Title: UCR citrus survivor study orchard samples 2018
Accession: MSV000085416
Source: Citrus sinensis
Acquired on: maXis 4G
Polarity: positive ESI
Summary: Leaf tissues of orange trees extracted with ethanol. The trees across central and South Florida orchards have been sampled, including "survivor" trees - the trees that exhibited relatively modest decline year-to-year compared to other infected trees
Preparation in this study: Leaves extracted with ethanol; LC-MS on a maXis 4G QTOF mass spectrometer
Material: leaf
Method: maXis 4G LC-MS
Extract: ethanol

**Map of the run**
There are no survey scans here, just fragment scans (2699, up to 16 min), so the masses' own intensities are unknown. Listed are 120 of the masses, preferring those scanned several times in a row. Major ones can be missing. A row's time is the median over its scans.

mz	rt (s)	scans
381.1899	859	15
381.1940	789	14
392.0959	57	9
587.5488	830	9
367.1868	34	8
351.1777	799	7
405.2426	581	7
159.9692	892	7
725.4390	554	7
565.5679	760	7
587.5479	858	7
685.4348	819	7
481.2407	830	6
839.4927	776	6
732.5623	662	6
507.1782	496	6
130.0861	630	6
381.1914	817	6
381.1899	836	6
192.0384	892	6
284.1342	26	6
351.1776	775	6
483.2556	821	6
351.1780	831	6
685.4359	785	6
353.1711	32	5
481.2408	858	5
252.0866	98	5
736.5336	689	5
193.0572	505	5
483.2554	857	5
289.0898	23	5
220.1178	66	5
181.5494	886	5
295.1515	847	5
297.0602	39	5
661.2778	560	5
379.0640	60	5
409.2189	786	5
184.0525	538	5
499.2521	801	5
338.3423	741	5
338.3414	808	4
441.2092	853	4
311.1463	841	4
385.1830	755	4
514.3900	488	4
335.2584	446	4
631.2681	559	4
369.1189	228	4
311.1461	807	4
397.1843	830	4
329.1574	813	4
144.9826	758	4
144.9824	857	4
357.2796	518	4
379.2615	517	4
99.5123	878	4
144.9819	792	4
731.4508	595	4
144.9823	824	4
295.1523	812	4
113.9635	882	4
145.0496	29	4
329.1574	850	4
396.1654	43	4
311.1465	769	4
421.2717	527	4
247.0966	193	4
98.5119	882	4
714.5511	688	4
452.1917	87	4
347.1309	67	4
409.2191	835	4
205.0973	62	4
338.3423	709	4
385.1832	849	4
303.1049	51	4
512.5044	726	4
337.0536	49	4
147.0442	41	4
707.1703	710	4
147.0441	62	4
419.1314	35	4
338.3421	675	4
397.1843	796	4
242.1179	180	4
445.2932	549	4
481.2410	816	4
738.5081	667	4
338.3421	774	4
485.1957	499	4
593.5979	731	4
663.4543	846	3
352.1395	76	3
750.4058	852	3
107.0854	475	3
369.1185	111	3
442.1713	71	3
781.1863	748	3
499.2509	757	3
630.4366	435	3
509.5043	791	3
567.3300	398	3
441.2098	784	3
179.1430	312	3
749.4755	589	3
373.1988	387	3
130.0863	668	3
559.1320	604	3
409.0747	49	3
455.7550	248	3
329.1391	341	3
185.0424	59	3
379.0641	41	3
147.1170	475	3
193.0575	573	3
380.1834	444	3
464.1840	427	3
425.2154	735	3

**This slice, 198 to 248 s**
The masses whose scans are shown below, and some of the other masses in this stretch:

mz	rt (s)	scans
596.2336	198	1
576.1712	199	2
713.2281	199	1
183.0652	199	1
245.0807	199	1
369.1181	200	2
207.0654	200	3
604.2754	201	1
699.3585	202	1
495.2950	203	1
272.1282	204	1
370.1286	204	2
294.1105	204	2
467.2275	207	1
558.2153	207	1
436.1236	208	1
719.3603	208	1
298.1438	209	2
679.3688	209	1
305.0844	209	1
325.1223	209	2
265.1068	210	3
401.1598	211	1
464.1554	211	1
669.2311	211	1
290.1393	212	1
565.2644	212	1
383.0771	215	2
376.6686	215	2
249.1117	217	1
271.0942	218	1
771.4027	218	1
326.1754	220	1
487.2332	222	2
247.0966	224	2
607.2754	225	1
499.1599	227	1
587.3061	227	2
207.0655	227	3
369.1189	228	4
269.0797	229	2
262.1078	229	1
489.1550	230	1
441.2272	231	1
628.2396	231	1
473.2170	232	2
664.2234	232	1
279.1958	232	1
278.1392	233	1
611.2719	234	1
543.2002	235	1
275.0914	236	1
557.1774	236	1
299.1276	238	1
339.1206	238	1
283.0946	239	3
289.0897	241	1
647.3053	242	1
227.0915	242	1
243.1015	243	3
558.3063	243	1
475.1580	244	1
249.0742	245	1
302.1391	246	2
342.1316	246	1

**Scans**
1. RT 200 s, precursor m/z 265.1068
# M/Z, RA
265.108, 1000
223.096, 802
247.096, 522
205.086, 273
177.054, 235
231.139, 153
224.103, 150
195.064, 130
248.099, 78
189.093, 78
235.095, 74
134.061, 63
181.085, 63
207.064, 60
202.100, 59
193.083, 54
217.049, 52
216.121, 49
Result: Composition C14H17O5+; not identified further. Estimated probability 0.97.
Peak assignments: 177.054 = C10H9O3+ loss of C4H8O2; 195.064 = C10H11O4+ loss of C4H6O; 205.086 = C12H13O3+ loss of C2H4O2; 207.064 = C11H11O4+ loss of C3H6O; 217.049 = C12H9O4+; 223.096 = C12H15O4+ loss of C2H2O; 247.096 = C14H15O4+ loss of H2O; 265.108 = C14H17O5+ (precursor)

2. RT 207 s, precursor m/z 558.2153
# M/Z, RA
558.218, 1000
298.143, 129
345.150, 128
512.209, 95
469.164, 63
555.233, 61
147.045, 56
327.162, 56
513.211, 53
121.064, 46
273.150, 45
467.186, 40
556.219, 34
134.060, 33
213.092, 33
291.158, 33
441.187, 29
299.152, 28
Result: Losses from the precursor: CH2O2 to 512.209.

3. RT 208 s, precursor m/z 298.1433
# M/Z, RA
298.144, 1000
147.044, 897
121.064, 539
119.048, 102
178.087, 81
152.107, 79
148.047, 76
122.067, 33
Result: Composition C18H20NO3+; not identified further. Estimated probability 1.00.
Peak assignments: 119.048 = C8H7O+ loss of C10H13NO2; 121.064 = C8H9O+ loss of C10H11NO2; 147.044 = C9H7O2+ loss of C9H13NO; 152.107 = C9H14NO+ loss of C9H6O2; 178.087 = C10H12NO2+ loss of C8H8O; 298.144 = C18H20NO3+ (precursor)

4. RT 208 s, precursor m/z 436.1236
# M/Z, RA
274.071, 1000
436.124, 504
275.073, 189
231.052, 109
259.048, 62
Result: Ion C20H22NO10+, likely [M+H]+ of C20H21NO10; structure open. Estimated probability 0.91.
Peak assignments: 231.052 = C12H9NO4+•; 274.071 = C14H12NO5+ loss of C6H10O5; 436.124 = C20H22NO10+ (precursor)

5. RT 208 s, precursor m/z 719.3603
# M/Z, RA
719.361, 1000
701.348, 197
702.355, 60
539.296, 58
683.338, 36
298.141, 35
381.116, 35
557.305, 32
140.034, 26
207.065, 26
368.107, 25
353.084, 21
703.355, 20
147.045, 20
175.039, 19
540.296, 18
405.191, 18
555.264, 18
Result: Tentative composition C36H56NaO13+. This scan alone may not settle the call. Estimated probability 0.77.
Peak assignments: 147.045 = C9H7O2+; 175.039 = C10H7O3+; 207.065 = C11H11O4+; 298.141 = C15H22O6+•; 353.084 = C14H18NaO9+; 368.107 = C15H21NaO9+•; 381.116 = C16H22NaO9+; 539.296 = C30H44NaO7+ loss of C6H12O6; 701.348 = C36H54NaO12+ loss of H2O; 702.355 = C36H55NaO12+•; 719.361 = C36H56NaO13+ (precursor)

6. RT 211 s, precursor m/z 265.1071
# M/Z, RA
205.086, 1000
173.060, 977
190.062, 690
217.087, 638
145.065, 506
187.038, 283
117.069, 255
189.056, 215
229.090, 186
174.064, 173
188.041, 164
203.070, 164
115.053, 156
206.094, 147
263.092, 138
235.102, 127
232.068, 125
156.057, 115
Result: Composition C14H17O5+; not identified further. Estimated probability 1.00.
Peak assignments: 115.053 = C9H7+ loss of C5H10O5; 117.069 = C9H9+ loss of C5H8O5; 145.065 = C10H9O+ loss of C4H8O4; 156.057 = C11H8O+•; 173.060 = C11H9O2+ loss of C3H8O3; 189.056 = C11H9O3+ loss of C3H8O2; 190.062 = C11H10O3+•; 203.070 = C12H11O3+ loss of C2H6O2; 205.086 = C12H13O3+ loss of C2H4O2; 206.094 = C12H14O3+•
Ranked candidates for C14H16O5 [M+H]+: COC(=O)C=CC=Cc1cc(OC)c(O)c(OC)c1, p=0.13; none of these, p=0.87

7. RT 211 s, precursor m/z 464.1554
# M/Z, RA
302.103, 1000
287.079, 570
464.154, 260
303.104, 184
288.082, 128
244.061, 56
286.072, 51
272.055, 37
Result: Ion C22H26NO10+, likely [M+H]+ of C22H25NO10; structure open. Estimated probability 0.93. Likely class: Quinolines and derivatives.
Peak assignments: 244.061 = C13H10NO4+; 286.072 = C15H12NO5+ loss of C7H14O5; 287.079 = C15H13NO5+•; 302.103 = C16H16NO5+ loss of C6H10O5; 464.154 = C22H26NO10+ (precursor)

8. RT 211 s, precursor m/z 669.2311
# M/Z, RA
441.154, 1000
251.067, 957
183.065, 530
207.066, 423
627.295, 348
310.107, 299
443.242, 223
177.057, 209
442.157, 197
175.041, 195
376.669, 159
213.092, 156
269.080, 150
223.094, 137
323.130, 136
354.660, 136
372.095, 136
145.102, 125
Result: Small ions: 145.102 C11H13+.

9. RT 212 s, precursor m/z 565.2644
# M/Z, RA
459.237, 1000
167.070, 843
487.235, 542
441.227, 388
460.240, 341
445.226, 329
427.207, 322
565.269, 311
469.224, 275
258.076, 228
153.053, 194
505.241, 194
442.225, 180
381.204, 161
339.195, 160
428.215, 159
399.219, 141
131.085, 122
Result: Composition C29H41O11+; not identified further. Estimated probability 0.96.
Peak assignments: 131.085 = C10H11+; 167.070 = C9H11O3+; 339.195 = C22H27O3+; 399.219 = C24H31O5+ loss of C5H10O6; 441.227 = C26H33O6+ loss of C3H8O5; 459.237 = C26H35O7+ loss of C3H6O4; 469.224 = C27H33O7+; 487.235 = C27H35O8+ loss of C2H6O3; 505.241 = C27H37O9+ loss of C2H4O2; 565.269 = C29H41O11+ (precursor)

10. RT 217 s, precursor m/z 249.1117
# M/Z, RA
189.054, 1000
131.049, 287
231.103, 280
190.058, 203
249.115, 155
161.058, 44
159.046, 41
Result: Ion C14H17O4+, likely [M+H]+ of C14H16O4; structure open. This scan alone may not settle the call. Estimated probability 0.75.
Peak assignments: 131.049 = C9H7O+ loss of C5H10O3; 189.054 = C11H9O3+ loss of C3H8O

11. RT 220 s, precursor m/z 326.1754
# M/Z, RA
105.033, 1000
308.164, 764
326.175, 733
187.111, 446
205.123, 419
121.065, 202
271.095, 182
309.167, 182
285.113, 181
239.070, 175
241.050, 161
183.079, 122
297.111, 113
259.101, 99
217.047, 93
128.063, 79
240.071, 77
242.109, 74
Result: Ion C20H24NO3+, likely [M+H]+ of C20H23NO3; structure open. Estimated probability 0.84.
Peak assignments: 105.033 = C7H5O+; 121.065 = C8H9O+; 187.111 = C13H15O+ loss of C7H9NO2; 205.123 = C13H17O2+ loss of C7H7NO; 239.070 = C15H11O3+ loss of C5H13N; 308.164 = C20H22NO2+ loss of H2O; 326.175 = C20H24NO3+ (precursor)

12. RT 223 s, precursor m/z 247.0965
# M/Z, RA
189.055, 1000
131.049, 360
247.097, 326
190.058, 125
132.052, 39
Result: Composition C14H15O4+; not identified further. Estimated probability 1.00.
Peak assignments: 131.049 = C9H7O+ loss of C5H8O3; 189.055 = C11H9O3+ loss of C3H6O; 247.097 = C14H15O4+ (precursor)

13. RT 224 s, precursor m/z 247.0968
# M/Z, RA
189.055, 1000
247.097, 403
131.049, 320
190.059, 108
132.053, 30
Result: Composition C14H15O4+; not identified further. Estimated probability 1.00. Likely class: Coumarins and derivatives.
Peak assignments: 131.049 = C9H7O+ loss of C5H8O3; 189.055 = C11H9O3+ loss of C3H6O; 247.097 = C14H15O4+ (precursor)

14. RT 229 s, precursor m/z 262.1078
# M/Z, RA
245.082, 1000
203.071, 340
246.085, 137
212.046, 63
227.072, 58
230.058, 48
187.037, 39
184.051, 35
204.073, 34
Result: Composition C14H16NO4+; not identified further. Estimated probability 1.00.
Peak assignments: 203.071 = C12H11O3+ loss of C2H5NO; 245.082 = C14H13O4+ loss of NH3

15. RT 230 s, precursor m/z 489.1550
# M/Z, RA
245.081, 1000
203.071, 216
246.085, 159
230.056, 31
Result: Composition C28H25O8+; not identified further. Estimated probability 0.97.
Peak assignments: 203.071 = C12H11O3+; 245.081 = C14H13O4+

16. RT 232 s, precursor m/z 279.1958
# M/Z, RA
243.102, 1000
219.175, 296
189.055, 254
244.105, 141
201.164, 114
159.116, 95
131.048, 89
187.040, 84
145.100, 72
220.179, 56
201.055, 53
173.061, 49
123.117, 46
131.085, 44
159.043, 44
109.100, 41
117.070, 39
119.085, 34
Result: Tentative composition C17H27O3+. Much of the strong signal is not assigned to this ion.

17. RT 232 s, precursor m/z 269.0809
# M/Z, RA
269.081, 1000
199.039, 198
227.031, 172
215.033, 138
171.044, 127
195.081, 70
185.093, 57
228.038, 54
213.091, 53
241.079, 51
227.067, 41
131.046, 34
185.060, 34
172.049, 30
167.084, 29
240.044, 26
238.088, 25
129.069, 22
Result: Composition C16H13O4+; not identified further. Estimated probability 0.99.
Peak assignments: 129.069 = C10H9+ loss of C6H4O4; 171.044 = C11H7O2+ loss of C5H6O2; 185.060 = C12H9O2+ loss of C4H4O2; 195.081 = C14H11O+ loss of C2H2O3; 199.039 = C12H7O3+ loss of C4H6O; 213.091 = C14H13O2+ loss of C2O2; 215.033 = C12H7O4+ loss of C4H6; 269.081 = C16H13O4+ (precursor)

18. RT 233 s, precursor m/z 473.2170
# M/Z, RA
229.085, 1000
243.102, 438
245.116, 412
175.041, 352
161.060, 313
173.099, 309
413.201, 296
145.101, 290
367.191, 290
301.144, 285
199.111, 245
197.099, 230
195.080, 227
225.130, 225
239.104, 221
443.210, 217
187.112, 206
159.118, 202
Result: Tentative composition C26H33O8+.

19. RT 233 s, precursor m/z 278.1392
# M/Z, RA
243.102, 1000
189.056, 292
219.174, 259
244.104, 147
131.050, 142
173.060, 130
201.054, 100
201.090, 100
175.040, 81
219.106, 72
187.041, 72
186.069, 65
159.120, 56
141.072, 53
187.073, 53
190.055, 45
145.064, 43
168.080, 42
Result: Ion C15H20NO4+, likely [M+NH4]+ of C15H16O4; structure open. Estimated probability 0.95. Likely class: Coumarins and derivatives.
Peak assignments: 168.080 = C12H10N+; 173.060 = C11H9O2+ loss of C4H11NO2; 175.040 = C10H7O3+ loss of C5H13NO; 189.056 = C11H9O3+ loss of C4H11NO; 201.054 = C12H9O3+; 201.090 = C13H13O2+ loss of C2H7NO2; 243.102 = C15H15O3+ loss of H2O + NH3

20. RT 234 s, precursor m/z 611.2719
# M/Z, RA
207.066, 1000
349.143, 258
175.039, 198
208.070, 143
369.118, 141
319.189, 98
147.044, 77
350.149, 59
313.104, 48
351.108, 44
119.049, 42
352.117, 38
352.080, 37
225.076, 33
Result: Tentative composition C30H43O13+. Estimated probability 0.61.
Peak assignments: 119.049 = C8H7O+; 147.044 = C9H7O2+; 175.039 = C10H7O3+; 207.066 = C11H11O4+; 351.108 = C17H19O8+; 369.118 = C17H21O9+
Ranked candidates for C30H42O13 [M+H]+: COc1cc(C=CC(=O)OCC2OC(OC3CC(C)(C)C4(C=CC(C)O)OC4(C)C3O)C(O)C(O)C2O)cc(OC)c1O (in silico), p=0.07; COc1cc(C=CC(=O)OCC2OC(OC3CC(C)C(O)(C=CC(=O)CO)C(C)(C)C3)C(O)C(O)C2O)cc(OC)c1O (in silico), p=0.03; none of these, p=0.90

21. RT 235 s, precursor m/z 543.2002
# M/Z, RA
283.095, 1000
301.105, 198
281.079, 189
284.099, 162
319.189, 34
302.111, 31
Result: Elutes with scan 19, and together they fit one molecule, C15H16O4, as [M+NH4]+ there and [2M+Na]+ here. So this ion is probably C30H32NaO8+.
Peak assignments: 281.079 = C15H14NaO4+; 283.095 = C15H16NaO4+; 301.105 = C15H18NaO5+

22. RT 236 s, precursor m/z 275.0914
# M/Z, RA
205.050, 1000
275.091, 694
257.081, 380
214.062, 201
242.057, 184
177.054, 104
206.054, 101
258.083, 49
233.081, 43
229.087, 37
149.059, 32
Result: Composition C15H15O5+; not identified further. Estimated probability 1.00. Likely class: Coumarins and derivatives.
Peak assignments: 177.054 = C10H9O3+ loss of C5H6O2; 205.050 = C11H9O4+ loss of C4H6O; 214.062 = C13H10O3+•; 233.081 = C13H13O4+ loss of C2H2O; 242.057 = C14H10O4+•; 257.081 = C15H13O4+ loss of H2O; 275.091 = C15H15O5+ (precursor)

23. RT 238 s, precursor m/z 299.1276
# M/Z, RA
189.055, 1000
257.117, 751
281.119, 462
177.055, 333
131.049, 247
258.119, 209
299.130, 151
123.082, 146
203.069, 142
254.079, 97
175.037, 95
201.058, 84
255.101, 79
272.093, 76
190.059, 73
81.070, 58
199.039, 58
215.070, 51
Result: Composition C18H19O4+; not identified further. Estimated probability 0.99.
Peak assignments: 81.070 = C6H9+; 131.049 = C9H7O+ loss of C9H12O3; 177.055 = C10H9O3+ loss of C8H10O; 189.055 = C11H9O3+ loss of C7H10O; 199.039 = C12H7O3+ loss of C6H12O; 203.069 = C12H11O3+ loss of C6H8O; 215.070 = C13H11O3+ loss of C5H8O; 255.101 = C16H15O3+ loss of C2H4O; 257.117 = C16H17O3+ loss of C2H2O; 299.130 = C18H19O4+ (precursor)

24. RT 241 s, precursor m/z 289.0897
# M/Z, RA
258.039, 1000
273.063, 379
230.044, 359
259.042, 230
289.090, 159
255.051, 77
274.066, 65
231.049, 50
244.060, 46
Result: Ion C15H14NO5+, likely [M+H]+ of C15H13NO5; structure open. The selected precursor is its M+1 isotope peak. Estimated probability 0.72.

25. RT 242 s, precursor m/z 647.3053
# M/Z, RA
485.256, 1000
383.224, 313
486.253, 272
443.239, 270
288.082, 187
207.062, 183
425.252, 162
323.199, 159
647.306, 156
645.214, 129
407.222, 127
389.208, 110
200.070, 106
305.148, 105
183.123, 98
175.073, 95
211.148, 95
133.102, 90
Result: Losses from the precursor: C12H20O10 to 323.199. Small ions: 133.102 C10H13+.

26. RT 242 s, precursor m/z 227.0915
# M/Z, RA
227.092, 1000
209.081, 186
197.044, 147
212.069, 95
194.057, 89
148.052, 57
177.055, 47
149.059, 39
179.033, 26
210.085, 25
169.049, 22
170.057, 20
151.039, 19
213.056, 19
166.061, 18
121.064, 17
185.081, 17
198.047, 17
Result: Ion C11H15O5+, likely [M+H]+ of C11H14O5; structure open. Estimated probability 1.00.
Peak assignments: 121.064 = C8H9O+ loss of C3H6O4; 148.052 = C9H8O2+•; 149.059 = C9H9O2+ loss of C2H6O3; 151.039 = C8H7O3+ loss of C3H8O2; 169.049 = C8H9O4+ loss of C3H6O; 170.057 = C8H10O4+•; 177.055 = C10H9O3+; 179.033 = C9H7O4+; 185.081 = C9H13O4+ loss of C2H2O; 194.057 = C10H10O4+•; 197.044 = C9H9O5+ loss of C2H6; 209.081 = C11H13O4+ loss of H2O; 212.069 = C10H12O5+•; 227.092 = C11H15O5+ (precursor)

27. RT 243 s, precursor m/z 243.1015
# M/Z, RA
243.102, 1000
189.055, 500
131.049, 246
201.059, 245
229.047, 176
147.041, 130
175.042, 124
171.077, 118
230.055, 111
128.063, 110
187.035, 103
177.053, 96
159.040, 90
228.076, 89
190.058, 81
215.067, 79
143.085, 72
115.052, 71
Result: Composition C15H15O3+; not identified further. This scan alone may not settle the call.

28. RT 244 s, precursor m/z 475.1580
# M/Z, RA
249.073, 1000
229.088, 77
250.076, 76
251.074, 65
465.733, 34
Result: Comes out with scan 26, and the two masses fit one molecule, C11H14O5, as [M+H]+ there and [2M+Na]+ here. The ion is then C22H28NaO10+.
Peak assignments: 249.073 = C11H14NaO5+; 251.074 = C7H16NaO8+

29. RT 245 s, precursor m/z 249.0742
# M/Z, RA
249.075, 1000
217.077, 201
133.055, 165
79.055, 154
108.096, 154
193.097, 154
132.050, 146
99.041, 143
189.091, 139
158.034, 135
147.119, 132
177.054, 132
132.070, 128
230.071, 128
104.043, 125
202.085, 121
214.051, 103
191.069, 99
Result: Appears at about the same time as scan 26, and together they fit one molecule, C11H14O5, as [M+H]+ there and [M+Na]+ here. So this ion is probably C11H14NaO5+.

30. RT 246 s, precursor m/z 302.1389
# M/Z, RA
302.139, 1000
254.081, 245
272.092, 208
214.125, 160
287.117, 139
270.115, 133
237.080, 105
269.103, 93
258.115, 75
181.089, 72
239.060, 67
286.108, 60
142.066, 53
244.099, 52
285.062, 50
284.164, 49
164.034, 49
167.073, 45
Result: Composition C17H20NO4+; not identified further.

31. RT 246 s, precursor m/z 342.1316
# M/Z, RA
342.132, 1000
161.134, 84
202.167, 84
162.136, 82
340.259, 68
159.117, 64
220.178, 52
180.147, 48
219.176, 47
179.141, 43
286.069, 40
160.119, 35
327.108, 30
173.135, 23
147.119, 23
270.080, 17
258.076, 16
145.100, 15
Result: Losses from the precursor: C4H8 to 286.069. Small ions: 159.117 C12H15+.

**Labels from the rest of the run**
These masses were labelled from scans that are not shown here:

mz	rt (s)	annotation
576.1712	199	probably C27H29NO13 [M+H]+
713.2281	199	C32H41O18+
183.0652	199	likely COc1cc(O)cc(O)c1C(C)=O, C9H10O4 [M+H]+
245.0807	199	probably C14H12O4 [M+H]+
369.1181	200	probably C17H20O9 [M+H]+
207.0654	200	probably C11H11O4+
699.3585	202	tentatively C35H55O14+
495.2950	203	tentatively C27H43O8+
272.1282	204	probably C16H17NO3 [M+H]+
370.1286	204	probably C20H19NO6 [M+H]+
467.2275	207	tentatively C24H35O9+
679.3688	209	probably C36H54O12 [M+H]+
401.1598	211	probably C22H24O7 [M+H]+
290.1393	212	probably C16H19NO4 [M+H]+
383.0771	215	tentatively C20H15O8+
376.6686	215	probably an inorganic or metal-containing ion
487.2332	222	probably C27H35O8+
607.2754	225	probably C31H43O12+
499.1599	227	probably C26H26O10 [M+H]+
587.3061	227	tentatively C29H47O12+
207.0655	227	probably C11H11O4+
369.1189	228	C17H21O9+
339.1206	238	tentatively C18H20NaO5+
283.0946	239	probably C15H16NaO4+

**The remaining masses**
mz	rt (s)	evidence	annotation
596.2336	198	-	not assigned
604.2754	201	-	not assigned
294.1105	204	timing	probably [M+Na]+ of the molecule that gives 272.1282 (C16H17NO3)
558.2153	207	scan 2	not assigned
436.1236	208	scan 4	probably C20H21NO10 [M+H]+
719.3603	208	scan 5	tentatively C36H56NaO13+
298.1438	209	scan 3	C18H20NO3+
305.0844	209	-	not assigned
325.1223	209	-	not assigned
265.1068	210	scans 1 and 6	C14H17O5+
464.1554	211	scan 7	probably C22H25NO10 [M+H]+
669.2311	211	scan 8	not assigned
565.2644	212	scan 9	C29H41O11+
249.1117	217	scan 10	probably C14H16O4 [M+H]+
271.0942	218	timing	probably [M+Na]+ of the molecule that gives 249.1117 (C14H16O4)
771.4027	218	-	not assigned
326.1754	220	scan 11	probably C20H23NO3 [M+H]+
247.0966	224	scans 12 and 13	C14H15O4+
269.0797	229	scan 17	C16H13O4+
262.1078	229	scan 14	C14H16NO4+
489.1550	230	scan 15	C28H25O8+
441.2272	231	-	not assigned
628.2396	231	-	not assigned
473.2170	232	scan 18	tentatively C26H33O8+
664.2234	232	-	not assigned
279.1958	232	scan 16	tentatively C17H27O3+ (the spectrum may be mixed)
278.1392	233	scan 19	probably C15H16O4 [M+NH4]+
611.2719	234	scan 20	tentatively C30H43O13+
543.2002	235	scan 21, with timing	probably [2M+Na]+ of the molecule that gives 278.1392 (C15H16O4)
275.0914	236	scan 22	C15H15O5+
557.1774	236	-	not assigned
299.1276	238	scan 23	C18H19O4+
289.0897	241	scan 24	perhaps an isotope peak of C15H14NO5+
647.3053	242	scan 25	not assigned
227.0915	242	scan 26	probably C11H14O5 [M+H]+
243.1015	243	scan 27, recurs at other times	probably C15H15O3+ (perhaps background, or a peak's tail)
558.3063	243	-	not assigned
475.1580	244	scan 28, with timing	probably [2M+Na]+ of the molecule that gives 227.0915 (C11H14O5)
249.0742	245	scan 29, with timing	probably [M+Na]+ of the molecule that gives 227.0915 (C11H14O5)
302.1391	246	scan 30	probably C17H20NO4+
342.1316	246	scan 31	not assigned

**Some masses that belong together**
- At 204 s, 2 masses probably come from one molecule, C16H17NO3: 272.1282 [M+H]+ and 294.1105 [M+Na]+.
- At 217 s, 2 masses probably come from one molecule, C14H16O4: 249.1117 [M+H]+ and 271.0942 [M+Na]+.
- At 233 s, 2 masses probably come from one molecule, C15H16O4: 278.1392 [M+NH4]+ and 543.2002 [2M+Na]+.
- At 242 s, 3 masses probably come from one molecule, C11H14O5: 227.0915 [M+H]+, 249.0742 [M+Na]+ and 475.1580 [2M+Na]+.